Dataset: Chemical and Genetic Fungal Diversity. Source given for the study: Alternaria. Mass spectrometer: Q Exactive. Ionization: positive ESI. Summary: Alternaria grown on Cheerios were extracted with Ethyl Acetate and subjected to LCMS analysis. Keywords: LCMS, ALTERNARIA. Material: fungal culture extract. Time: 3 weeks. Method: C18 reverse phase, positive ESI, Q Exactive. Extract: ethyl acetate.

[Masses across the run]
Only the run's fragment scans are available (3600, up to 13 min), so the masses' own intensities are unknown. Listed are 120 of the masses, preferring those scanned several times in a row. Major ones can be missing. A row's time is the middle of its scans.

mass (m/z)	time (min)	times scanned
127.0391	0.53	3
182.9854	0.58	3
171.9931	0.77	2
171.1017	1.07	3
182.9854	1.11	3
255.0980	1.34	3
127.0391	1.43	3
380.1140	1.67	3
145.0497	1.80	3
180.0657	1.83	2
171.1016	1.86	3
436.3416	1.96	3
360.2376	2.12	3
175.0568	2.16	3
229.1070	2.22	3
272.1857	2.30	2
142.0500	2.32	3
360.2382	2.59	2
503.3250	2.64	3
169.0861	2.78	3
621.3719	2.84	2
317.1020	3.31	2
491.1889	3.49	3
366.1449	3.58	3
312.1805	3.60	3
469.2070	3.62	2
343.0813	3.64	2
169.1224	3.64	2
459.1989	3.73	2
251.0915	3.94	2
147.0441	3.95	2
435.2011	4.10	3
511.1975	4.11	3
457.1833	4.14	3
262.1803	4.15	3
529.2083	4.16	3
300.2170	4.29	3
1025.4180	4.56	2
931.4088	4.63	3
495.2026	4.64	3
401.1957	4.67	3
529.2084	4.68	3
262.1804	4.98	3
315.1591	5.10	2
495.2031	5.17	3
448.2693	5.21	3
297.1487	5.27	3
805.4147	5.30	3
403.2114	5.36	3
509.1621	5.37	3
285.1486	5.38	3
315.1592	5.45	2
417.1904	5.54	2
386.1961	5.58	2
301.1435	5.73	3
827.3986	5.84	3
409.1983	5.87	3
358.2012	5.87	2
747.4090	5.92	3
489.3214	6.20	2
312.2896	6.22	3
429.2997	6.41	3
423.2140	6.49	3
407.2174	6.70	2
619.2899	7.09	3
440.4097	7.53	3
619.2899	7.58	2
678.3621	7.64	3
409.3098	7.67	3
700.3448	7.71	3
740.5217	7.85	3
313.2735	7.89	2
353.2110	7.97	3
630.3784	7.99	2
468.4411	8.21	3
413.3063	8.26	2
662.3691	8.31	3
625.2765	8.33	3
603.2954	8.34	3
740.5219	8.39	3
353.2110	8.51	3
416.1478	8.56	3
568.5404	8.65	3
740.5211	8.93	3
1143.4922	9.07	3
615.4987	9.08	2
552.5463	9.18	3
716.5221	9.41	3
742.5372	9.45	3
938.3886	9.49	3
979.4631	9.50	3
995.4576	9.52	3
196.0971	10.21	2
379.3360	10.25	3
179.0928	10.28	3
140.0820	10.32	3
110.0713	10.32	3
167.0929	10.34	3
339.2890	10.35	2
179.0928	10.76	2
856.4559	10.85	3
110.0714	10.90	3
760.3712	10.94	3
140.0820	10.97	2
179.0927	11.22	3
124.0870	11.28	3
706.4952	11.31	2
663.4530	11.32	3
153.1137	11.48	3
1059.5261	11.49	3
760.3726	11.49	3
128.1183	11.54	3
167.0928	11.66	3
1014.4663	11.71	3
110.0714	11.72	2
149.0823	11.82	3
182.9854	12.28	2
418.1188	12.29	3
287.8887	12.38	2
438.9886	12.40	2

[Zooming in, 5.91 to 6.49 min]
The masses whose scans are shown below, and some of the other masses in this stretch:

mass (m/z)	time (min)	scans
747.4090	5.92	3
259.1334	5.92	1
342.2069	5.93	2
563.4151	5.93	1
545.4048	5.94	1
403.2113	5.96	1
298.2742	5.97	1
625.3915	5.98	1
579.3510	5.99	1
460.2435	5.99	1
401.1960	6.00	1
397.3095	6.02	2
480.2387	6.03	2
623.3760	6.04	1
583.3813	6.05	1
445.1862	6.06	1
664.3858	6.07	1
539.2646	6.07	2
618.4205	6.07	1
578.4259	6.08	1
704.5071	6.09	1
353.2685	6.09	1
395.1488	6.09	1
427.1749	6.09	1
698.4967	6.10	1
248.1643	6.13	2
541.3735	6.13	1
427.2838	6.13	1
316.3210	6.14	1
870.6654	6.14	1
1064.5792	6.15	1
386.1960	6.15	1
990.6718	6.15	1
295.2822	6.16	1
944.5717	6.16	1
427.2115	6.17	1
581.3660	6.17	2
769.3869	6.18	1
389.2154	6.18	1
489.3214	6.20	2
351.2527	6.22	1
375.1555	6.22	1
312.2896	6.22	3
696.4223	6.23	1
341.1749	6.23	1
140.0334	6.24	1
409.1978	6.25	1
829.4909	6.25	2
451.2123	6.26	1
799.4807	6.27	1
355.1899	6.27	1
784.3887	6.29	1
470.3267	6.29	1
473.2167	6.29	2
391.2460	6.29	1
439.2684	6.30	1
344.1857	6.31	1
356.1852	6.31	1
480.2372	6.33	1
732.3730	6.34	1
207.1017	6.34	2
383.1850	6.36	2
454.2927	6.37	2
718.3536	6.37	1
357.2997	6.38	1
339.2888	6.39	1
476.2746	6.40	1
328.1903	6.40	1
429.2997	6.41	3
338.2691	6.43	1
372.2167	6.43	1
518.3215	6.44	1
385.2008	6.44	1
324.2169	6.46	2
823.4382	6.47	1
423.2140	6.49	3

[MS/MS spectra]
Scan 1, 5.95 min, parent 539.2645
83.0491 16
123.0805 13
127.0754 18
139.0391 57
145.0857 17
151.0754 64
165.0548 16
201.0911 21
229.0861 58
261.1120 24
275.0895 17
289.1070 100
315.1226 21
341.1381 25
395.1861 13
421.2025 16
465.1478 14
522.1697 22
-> Tentative composition C31H39O8+. Estimated probability 0.63.
Assigned peaks:
83.0491 C5H7O+
123.0805 C8H11O+
127.0754 C7H11O2+
139.0391 C7H7O3+
145.0857 C7H13O3+
151.0754 C9H11O2+
165.0548 C9H9O3+
201.0911 C13H13O2+
229.0861 C14H13O3+
261.1120 C15H17O4+
289.1070 C16H17O5+
315.1226 C18H19O5+
341.1381 C20H21O5+
395.1861 C24H27O5+
421.2025 C26H29O5+

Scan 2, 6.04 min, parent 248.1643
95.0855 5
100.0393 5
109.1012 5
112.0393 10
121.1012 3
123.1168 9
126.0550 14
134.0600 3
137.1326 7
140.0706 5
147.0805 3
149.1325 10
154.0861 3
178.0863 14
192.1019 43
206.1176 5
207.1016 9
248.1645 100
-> Ion C15H22NO2+, likely [M+H]+ of C15H21NO2; structure open. Estimated probability 0.94.
Assigned peaks:
95.0855 C7H11+
100.0393 C4H6NO2+
109.1012 C8H13+
112.0393 C5H6NO2+
121.1012 C9H13+
123.1168 C9H15+
126.0550 C6H8NO2+
134.0600 C8H8NO+
137.1326 C10H17+
140.0706 C7H10NO2+
147.0805 C10H11O+
149.1325 C11H17+ (C4H5NO2 lost)
154.0861 C8H12NO2+ (C7H10 lost)
178.0863 C10H12NO2+ (C5H10 lost)
192.1019 C11H14NO2+ (C4H8 lost)
206.1176 C12H16NO2+ (C3H6 lost)
248.1645 precursor

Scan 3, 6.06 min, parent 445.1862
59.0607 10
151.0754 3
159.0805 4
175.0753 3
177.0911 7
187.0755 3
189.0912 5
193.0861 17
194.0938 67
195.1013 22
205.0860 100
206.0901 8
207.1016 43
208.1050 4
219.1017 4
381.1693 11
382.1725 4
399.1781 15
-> The ion is C24H29O8+. Estimated probability 0.95.
Assigned peaks:
177.0911 C11H13O2+
189.0912 C12H13O2+
193.0861 C11H13O3+
194.0938 C11H14O3+•
195.1013 C11H15O3+
205.0860 C12H13O3+
207.1016 C12H15O3+
381.1693 C23H25O5+ (CH2O2 + H2O lost)

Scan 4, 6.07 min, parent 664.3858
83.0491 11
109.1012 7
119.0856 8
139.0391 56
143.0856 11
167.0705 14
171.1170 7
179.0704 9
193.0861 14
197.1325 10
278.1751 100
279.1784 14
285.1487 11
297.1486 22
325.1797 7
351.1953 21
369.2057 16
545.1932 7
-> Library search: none. Ranked ion formulas (unconfirmed): C39H54NO8+ 0.17. Fragments with one fitting formula: 171.1170 C13H15+, 143.0856 C11H11+, 139.0391 C7H7O3+, 119.0856 C9H11+, 109.1012 C8H13+, 83.0491 C5H7O+.

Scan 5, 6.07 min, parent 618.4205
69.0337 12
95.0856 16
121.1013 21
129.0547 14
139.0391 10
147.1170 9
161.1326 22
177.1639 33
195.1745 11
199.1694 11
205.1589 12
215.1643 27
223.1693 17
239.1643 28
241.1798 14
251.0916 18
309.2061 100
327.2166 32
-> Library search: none. Ranked ion formulas (unconfirmed): C32H60NO10+ 0.74. The first would be C32H56O10 as [M+NH4]+. Under C32H60NO10+: peaks explained: 327.2166 C18H31O5+, 309.2061 C18H29O4+, 251.0916 C13H15O5+, 241.1798 C14H25O3+, 239.1643 C14H23O3+, 223.1693 C14H23O2+, 215.1643 C12H23O3+, 205.1589 C14H21O+, 199.1694 C12H23O2+, 195.1745 C13H23O+, 177.1639 C13H21+, 161.1326 C12H17+, 147.1170 C11H15+, 139.0391 C7H7O3+, 129.0547 C6H9O3+, 121.1013 C9H13+, 95.0856 C7H11+, 69.0337 C4H5O+.

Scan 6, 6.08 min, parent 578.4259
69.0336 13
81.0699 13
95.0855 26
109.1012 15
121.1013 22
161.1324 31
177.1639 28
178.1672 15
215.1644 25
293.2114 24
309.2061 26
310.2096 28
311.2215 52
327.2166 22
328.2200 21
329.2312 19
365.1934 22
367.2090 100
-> Tentative composition C30H60NO9+. This ion alone may not settle the call. Estimated probability 0.86.
Assigned peaks:
69.0336 C4H5O+
81.0699 C6H9+
95.0855 C7H11+
109.1012 C8H13+
121.1013 C9H13+
161.1324 C12H17+
177.1639 C13H21+
215.1644 C12H23O3+
293.2114 C18H29O3+
309.2061 C18H29O4+
311.2215 C18H31O4+
329.2312 C18H33O5+

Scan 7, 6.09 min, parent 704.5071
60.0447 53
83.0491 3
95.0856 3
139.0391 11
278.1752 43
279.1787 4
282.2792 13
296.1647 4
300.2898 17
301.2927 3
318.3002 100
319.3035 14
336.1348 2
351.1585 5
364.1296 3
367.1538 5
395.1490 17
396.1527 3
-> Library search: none. Formula: undetermined. Fragments with one fitting formula: 139.0391 C7H7O3+, 60.0447 C2H6NO+.

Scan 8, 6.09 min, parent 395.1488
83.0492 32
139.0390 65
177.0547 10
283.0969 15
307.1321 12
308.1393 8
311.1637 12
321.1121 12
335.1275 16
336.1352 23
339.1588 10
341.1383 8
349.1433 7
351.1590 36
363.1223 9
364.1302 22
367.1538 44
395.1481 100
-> The ion is C23H23O6+. Estimated probability 1.00.
Assigned peaks:
83.0492 C5H7O+
139.0390 C7H7O3+
177.0547 C10H9O3+
283.0969 C17H15O4+
307.1321 C20H19O3+ (C3H4O3 lost)
311.1637 C20H23O3+ (C3O3 lost)
321.1121 C20H17O4+ (C3H6O2 lost)
335.1275 C21H19O4+ (C2H4O2 lost)
336.1352 C21H20O4+•
339.1588 C21H23O4+ (C2O2 lost)
341.1383 C20H21O5+ (C3H2O lost)
349.1433 C22H21O4+ (CH2O2 lost)
351.1590 C22H23O4+ (CO2 lost)
363.1223 C22H19O5+ (CH4O lost)
364.1302 C22H20O5+•
367.1538 C22H23O5+ (CO lost)
395.1481 precursor

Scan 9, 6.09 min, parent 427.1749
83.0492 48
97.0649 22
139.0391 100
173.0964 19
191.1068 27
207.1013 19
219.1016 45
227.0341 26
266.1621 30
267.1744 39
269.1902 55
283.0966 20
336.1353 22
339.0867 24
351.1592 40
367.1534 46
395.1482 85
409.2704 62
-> Ion C24H27O7+, likely [M+H]+ of C24H26O7; structure open. Estimated probability 0.82.
Assigned peaks:
83.0492 C5H7O+
97.0649 C6H9O+
139.0391 C7H7O3+
173.0964 C12H13O+
191.1068 C12H15O2+
207.1013 C12H15O3+
219.1016 C13H15O3+
227.0341 C13H7O4+
267.1744 C19H23O+
283.0966 C17H15O4+
336.1353 C21H20O4+•
339.0867 C19H15O6+ (C5H12O lost)
351.1592 C22H23O4+ (C2H4O3 lost)
367.1534 C22H23O5+ (C2H4O2 lost)
395.1482 C23H23O6+ (CH4O lost)

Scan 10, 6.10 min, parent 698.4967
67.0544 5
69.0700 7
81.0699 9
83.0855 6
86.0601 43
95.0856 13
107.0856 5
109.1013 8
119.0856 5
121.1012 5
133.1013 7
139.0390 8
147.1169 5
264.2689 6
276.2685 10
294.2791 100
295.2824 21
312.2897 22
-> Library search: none. Ranked ion formulas (unconfirmed): C42H68NO7+ 0.17. Fragments with one fitting formula: 147.1169 C11H15+, 139.0390 C7H7O3+, 133.1013 C10H13+, 109.1013 C8H13+, 95.0856 C7H11+, 86.0601 C4H8NO+, 83.0855 C6H11+, 81.0699 C6H9+, 69.0700 C5H9+.

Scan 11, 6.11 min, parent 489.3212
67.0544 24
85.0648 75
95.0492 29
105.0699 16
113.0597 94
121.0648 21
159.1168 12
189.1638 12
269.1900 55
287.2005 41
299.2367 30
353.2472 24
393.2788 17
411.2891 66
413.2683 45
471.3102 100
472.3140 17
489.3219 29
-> The ion is C29H45O6+. Estimated probability 0.99. Class: Steroids and steroid derivatives.
Assigned peaks:
67.0544 C5H7+
85.0648 C5H9O+
95.0492 C6H7O+
105.0699 C8H9+
113.0597 C6H9O2+
121.0648 C8H9O+
159.1168 C12H15+
189.1638 C14H21+
269.1900 C19H25O+
287.2005 C19H27O2+
299.2367 C21H31O+
353.2472 C24H33O2+
393.2788 C27H37O2+
411.2891 C27H39O3+ (C2H6O3 lost)
413.2683 C26H37O4+ (C3H8O2 lost)
471.3102 C29H43O5+ (H2O lost)
489.3219 precursor

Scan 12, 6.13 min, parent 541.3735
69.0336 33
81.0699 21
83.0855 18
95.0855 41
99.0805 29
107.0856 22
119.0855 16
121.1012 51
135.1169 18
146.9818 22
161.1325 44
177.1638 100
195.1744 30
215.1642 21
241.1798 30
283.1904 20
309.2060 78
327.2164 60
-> Tentative composition C30H53O8+. Estimated probability 0.87.
Assigned peaks:
69.0336 C4H5O+
81.0699 C6H9+
83.0855 C6H11+
95.0855 C7H11+
99.0805 C6H11O+
107.0856 C8H11+
119.0855 C9H11+
121.1012 C9H13+
135.1169 C10H15+
161.1325 C12H17+
177.1638 C13H21+
195.1744 C13H23O+
215.1642 C12H23O3+
241.1798 C14H25O3+
283.1904 C16H27O4+
309.2060 C18H29O4+
327.2164 C18H31O5+

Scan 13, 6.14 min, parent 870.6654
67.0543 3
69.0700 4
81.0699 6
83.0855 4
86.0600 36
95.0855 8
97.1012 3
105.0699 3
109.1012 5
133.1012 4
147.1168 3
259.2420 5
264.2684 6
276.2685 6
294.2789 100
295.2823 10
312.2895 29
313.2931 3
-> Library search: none. Formula: undetermined. Fragments with one fitting formula: 109.1012 C8H13+, 95.0855 C7H11+, 86.0600 C4H8NO+, 81.0699 C6H9+.

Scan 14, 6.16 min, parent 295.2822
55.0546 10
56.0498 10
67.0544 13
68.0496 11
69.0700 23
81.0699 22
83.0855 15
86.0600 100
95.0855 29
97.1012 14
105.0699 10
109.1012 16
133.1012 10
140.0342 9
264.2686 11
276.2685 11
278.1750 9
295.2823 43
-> Tentative composition C19H36NO+. What was isolated is the M+1 isotope of that ion. Estimated probability 0.54.

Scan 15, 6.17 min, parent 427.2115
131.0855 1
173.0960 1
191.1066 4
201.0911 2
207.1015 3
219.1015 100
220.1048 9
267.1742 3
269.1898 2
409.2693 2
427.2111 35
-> The ion is C25H31O6+. Estimated probability 0.99.
Assigned peaks:
191.1066 C12H15O2+
219.1015 C13H15O3+
427.2111 precursor

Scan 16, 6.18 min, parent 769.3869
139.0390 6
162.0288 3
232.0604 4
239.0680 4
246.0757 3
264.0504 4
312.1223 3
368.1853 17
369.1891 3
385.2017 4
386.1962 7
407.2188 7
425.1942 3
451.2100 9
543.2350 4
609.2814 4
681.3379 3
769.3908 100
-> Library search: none. Formula: undetermined. Fragments with one fitting formula: 139.0390 C7H7O3+.

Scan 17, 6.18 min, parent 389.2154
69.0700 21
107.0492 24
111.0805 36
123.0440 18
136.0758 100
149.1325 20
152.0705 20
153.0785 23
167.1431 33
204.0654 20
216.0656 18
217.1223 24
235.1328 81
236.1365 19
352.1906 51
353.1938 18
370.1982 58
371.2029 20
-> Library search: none. Formula: undetermined. Fragments with one fitting formula: 167.1431 C11H19O+, 152.0705 C8H10NO2+, 149.1325 C11H17+, 136.0758 C8H10NO+, 123.0440 C7H7O2+, 111.0805 C7H11O+, 107.0492 C7H7O+, 69.0700 C5H9+. Possible markers: 136.0758 (tyrosine immonium).

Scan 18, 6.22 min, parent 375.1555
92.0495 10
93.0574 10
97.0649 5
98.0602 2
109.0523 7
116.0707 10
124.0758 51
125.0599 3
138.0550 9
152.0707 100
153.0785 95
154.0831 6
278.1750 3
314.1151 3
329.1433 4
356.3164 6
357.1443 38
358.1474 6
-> Tentative composition C22H24NaO4+. This ion alone may not settle the call. Much of the strong signal is not assigned to this ion.

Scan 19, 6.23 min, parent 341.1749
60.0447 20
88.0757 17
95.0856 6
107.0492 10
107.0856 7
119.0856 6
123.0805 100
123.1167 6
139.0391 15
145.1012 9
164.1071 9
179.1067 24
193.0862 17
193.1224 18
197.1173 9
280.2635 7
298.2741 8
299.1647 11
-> Tentative composition C21H25O4+. Estimated probability 0.82.
Assigned peaks:
95.0856 C7H11+
107.0492 C7H7O+
107.0856 C8H11+
119.0856 C9H11+
123.0805 C8H11O+
123.1167 C9H15+
139.0391 C7H7O3+
145.1012 C11H13+
179.1067 C11H15O2+
193.0862 C11H13O3+
193.1224 C12H17O2+
197.1173 C11H17O3+
299.1647 C19H23O3+ (C2H2O lost)

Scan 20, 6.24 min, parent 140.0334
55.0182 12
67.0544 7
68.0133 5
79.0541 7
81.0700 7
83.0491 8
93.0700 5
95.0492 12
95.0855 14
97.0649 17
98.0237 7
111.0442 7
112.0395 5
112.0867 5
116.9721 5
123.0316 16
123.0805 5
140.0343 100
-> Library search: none. Formula: undetermined. Losses from the precursor: CO to 112.0395, C2H2O to 98.0237. Fragments with one fitting formula: 112.0395 C5H6NO2+, 98.0237 C4H4NO2+, 68.0133 C3H2NO+, 55.0182 C3H3O+.

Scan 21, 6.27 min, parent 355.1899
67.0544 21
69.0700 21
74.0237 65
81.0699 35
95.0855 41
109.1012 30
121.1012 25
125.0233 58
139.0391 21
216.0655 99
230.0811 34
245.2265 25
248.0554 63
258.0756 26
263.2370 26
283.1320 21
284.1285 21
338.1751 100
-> Tentative composition C22H27O4+.

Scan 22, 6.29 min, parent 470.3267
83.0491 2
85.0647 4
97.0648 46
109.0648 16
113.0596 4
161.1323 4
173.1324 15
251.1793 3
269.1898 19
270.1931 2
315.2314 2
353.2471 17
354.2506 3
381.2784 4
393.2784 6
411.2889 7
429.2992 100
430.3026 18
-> The ion is C29H44NO4+. This ion alone may not settle the call. Estimated probability 0.96.
Assigned peaks:
97.0648 C6H9O+
109.0648 C7H9O+
113.0596 C6H9O2+
173.1324 C13H17+
269.1898 C19H25O+
353.2471 C24H33O2+
393.2784 C27H37O2+ (C2H7NO2 lost)
411.2889 C27H39O3+ (C2H5NO lost)
429.2992 C27H41O4+ (C2H3N lost)

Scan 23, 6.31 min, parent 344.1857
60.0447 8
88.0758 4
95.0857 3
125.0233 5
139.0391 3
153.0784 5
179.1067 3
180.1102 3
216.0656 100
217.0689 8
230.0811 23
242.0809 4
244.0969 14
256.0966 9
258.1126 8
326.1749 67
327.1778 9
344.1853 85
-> The ion is C20H26NO4+. Estimated probability 1.00.
Assigned peaks:
60.0447 C2H6NO+
88.0758 C4H10NO+
125.0233 C6H5O3+
216.0656 C12H10NO3+
230.0811 C13H12NO3+
242.0809 C14H12NO3+
244.0969 C14H14NO3+
256.0966 C15H14NO3+ (C5H12O lost)
258.1126 C15H16NO3+ (C5H10O lost)
326.1749 C20H24NO3+ (H2O lost)
344.1853 precursor

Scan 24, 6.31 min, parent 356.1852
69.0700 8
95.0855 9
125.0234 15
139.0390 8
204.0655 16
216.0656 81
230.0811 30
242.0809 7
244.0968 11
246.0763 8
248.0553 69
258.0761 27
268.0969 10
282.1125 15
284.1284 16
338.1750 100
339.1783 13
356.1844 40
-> The ion is C21H26NO4+. Estimated probability 1.00.
Assigned peaks:
69.0700 C5H9+
95.0855 C7H11+
125.0234 C6H5O3+
139.0390 C7H7O3+
204.0655 C11H10NO3+
216.0656 C12H10NO3+
230.0811 C13H12NO3+
242.0809 C14H12NO3+
244.0968 C14H14NO3+
246.0763 C13H12NO4+
258.0761 C14H12NO4+ (C7H14 lost)
268.0969 C16H14NO3+ (C5H12O lost)
282.1125 C17H16NO3+ (C4H10O lost)
284.1284 C17H18NO3+ (C4H8O lost)
338.1750 C21H24NO3+ (H2O lost)
356.1844 precursor

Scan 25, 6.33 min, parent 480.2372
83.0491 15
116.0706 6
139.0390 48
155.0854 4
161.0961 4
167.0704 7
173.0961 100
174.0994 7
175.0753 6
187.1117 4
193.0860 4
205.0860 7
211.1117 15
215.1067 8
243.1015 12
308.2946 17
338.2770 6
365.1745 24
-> The ion is C28H34NO6+. Estimated probability 0.93.
Assigned peaks:
83.0491 C5H7O+
116.0706 C5H10NO2+
139.0390 C7H7O3+
155.0854 C12H11+
167.0704 C9H11O3+
173.0961 C12H13O+
175.0753 C11H11O2+
187.1117 C13H15O+
193.0860 C11H13O3+
205.0860 C12H13O3+
211.1117 C15H15O+
215.1067 C14H15O2+
243.1015 C15H15O3+
365.1745 C23H25O4+

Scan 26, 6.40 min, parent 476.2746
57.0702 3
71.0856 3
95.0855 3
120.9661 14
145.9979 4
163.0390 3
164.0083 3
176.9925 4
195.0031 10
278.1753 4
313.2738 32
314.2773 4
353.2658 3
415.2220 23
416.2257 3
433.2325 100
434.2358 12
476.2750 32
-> Lipid LPE 16:0 (C21H44NO7P, [M+Na]+), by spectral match. Class: lysophosphatidylethanolamine.
Assigned peaks:
57.0702 C4H9+
71.0856 C5H11+
95.0855 C7H11+
145.9979 C2H6NNaO3P+
164.0083 C2H8NNaO4P+
176.9925 C3H7NaO5P+
195.0031 C3H9NaO6P+
313.2738 C19H37O3+
353.2658 C19H38NaO4+
415.2220 C19H37NaO6P+ (C2H7NO lost)
433.2325 C19H39NaO7P+ (C2H5N lost)
476.2750 precursor

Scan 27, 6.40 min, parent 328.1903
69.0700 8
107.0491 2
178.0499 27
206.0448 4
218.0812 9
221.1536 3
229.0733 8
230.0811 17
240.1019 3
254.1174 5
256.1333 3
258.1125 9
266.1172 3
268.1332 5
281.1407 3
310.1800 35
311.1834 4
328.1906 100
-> The ion is C20H26NO3+. Estimated probability 1.00.
Assigned peaks:
69.0700 C5H9+
107.0491 C7H7O+
178.0499 C9H8NO3+
218.0812 C12H12NO3+
221.1536 C14H21O2+
229.0733 C13H11NO3+•
230.0811 C13H12NO3+ (C7H14 lost)
240.1019 C15H14NO2+ (C5H12O lost)
254.1174 C16H16NO2+ (C4H10O lost)
256.1333 C16H18NO2+ (C4H8O lost)
258.1125 C15H16NO3+ (C5H10 lost)
266.1172 C17H16NO2+
268.1332 C17H18NO2+ (C3H8O lost)
310.1800 C20H24NO2+ (H2O lost)
328.1906 precursor

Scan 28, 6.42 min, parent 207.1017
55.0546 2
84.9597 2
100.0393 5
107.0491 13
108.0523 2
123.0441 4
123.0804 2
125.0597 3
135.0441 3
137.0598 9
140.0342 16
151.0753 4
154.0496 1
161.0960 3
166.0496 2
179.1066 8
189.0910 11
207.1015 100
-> The ion is C12H15O3+. Estimated probability 0.99.
Assigned peaks:
55.0546 C4H7+
107.0491 C7H7O+
123.0441 C7H7O2+ (C5H8O lost)
123.0804 C8H11O+ (C4H4O2 lost)
125.0597 C7H9O2+ (C5H6O lost)
135.0441 C8H7O2+ (C4H8O lost)
137.0598 C8H9O2+ (C4H6O lost)
151.0753 C9H11O2+ (C3H4O lost)
161.0960 C11H13O+ (CH2O2 lost)
179.1066 C11H15O2+ (CO lost)
189.0910 C12H13O2+ (H2O lost)
207.1015 precursor

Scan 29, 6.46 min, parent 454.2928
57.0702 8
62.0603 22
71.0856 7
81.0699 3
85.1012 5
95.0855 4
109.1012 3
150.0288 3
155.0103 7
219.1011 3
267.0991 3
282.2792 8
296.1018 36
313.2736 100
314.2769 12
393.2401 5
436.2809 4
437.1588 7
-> Elutes with scan 26, and together they fit one molecule, C21H44NO7P, as [M+Na]+ there and [M+H]+ here. [M+H]+ of LPE 16:0, C21H44NO7P (rule-based lipid annotation).
Assigned peaks:
57.0702 C4H9+
62.0603 C2H8NO+
71.0856 C5H11+
85.1012 C6H13+
95.0855 C7H11+
155.0103 C3H8O5P+
282.2792 C18H36NO+
313.2736 C19H37O3+
393.2401 C19H38O6P+ (C2H7NO lost)

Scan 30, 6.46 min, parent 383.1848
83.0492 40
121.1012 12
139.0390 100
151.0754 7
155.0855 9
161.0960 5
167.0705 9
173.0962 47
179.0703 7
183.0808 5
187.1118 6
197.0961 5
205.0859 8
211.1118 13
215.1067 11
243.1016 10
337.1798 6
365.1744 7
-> The ion is C23H27O5+. Estimated probability 1.00.
Assigned peaks:
83.0492 C5H7O+
121.1012 C9H13+
139.0390 C7H7O3+
151.0754 C9H11O2+
155.0855 C12H11+
161.0960 C11H13O+
167.0705 C9H11O3+
173.0962 C12H13O+
179.0703 C10H11O3+
183.0808 C13H11O+
187.1118 C13H15O+
197.0961 C14H13O+
205.0859 C12H13O3+
211.1118 C15H15O+
215.1067 C14H15O2+
243.1016 C15H15O3+
337.1798 C22H25O3+ (CH2O2 lost)
365.1744 C23H25O4+ (H2O lost)

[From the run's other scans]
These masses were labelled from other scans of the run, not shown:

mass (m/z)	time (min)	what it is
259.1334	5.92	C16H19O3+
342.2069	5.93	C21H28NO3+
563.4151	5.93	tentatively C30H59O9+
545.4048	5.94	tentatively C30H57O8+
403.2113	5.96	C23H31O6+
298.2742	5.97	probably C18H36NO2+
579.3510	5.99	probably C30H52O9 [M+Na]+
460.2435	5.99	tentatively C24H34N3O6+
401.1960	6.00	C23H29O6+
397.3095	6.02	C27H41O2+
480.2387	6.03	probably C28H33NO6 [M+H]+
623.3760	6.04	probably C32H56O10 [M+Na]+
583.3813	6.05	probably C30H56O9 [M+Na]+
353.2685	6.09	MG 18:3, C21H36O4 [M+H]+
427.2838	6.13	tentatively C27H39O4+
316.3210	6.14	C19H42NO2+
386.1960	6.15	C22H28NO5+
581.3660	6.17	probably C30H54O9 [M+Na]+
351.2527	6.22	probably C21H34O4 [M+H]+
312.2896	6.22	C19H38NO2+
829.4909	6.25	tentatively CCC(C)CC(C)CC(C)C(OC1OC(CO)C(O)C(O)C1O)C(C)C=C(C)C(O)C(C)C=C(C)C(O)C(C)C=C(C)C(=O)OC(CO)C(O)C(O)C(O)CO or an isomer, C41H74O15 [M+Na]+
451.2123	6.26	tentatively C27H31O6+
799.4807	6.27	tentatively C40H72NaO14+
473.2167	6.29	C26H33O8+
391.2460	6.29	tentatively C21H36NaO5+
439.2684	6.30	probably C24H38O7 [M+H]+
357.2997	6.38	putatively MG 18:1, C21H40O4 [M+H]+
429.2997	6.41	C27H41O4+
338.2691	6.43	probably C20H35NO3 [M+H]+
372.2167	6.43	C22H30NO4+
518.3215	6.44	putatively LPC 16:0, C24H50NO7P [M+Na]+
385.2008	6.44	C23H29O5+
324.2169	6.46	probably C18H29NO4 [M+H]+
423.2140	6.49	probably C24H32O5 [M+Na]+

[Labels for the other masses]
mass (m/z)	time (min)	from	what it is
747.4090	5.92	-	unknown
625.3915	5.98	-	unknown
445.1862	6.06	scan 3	C24H29O8+
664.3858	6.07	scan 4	unknown
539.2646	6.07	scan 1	tentatively C31H39O8+
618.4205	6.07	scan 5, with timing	probably [M+NH4]+ of the molecule that gives 623.3760 (C32H56O10)
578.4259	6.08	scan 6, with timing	probably [M+NH4]+ of the molecule that gives 583.3813 (C30H56O9)
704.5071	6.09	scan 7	unknown
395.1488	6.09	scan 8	C23H23O6+
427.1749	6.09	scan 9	probably C24H26O7 [M+H]+
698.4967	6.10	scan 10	unknown
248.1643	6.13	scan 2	probably C15H21NO2 [M+H]+
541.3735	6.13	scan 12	tentatively C30H53O8+
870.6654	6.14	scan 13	unknown
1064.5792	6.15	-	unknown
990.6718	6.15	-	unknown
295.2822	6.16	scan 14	perhaps an isotope peak of C19H36NO+
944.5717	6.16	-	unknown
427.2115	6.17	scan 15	C25H31O6+
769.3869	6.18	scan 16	unknown
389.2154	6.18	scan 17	unknown
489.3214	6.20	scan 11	C29H45O6+
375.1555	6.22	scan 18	tentatively C22H24NaO4+ (the spectrum may be mixed)
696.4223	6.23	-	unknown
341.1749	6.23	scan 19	tentatively C21H25O4+
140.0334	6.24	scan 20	unknown
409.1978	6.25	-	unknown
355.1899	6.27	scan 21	tentatively C22H27O4+
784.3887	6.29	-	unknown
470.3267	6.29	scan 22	probably C29H44NO4+
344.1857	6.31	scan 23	C20H26NO4+
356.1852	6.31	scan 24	C21H26NO4+
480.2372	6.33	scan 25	C28H34NO6+
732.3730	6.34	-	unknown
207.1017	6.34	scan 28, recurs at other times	C12H15O3+ (perhaps background, or a peak's tail)
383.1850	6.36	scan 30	C23H27O5+
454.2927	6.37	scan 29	LPE 16:0, C21H44NO7P [M+H]+
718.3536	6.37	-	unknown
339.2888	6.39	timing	probably [M+H-H2O]+ of the molecule that gives 357.2997 (putatively MG 18:1)
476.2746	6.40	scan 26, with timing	probably [M+Na]+ of the molecule that gives 454.2927 (LPE 16:0)
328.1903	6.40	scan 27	C20H26NO3+
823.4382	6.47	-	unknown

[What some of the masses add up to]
- At 6.04 min, 2 masses probably come from one molecule, C32H56O10: 623.3760 [M+Na]+ and 618.4205 [M+NH4]+.
- At 6.05 min, 2 masses probably come from one molecule, C30H56O9: 583.3813 [M+Na]+ and 578.4259 [M+NH4]+.
- At 6.37 min, 2 masses probably come from one molecule, LPE 16:0 (C21H44NO7P): 454.2927 [M+H]+ and 476.2746 [M+Na]+.
- At 6.38 min, 2 masses probably come from one molecule, putatively MG 18:1 (C21H40O4): 357.2997 [M+H]+ and 339.2888 [M+H-H2O]+.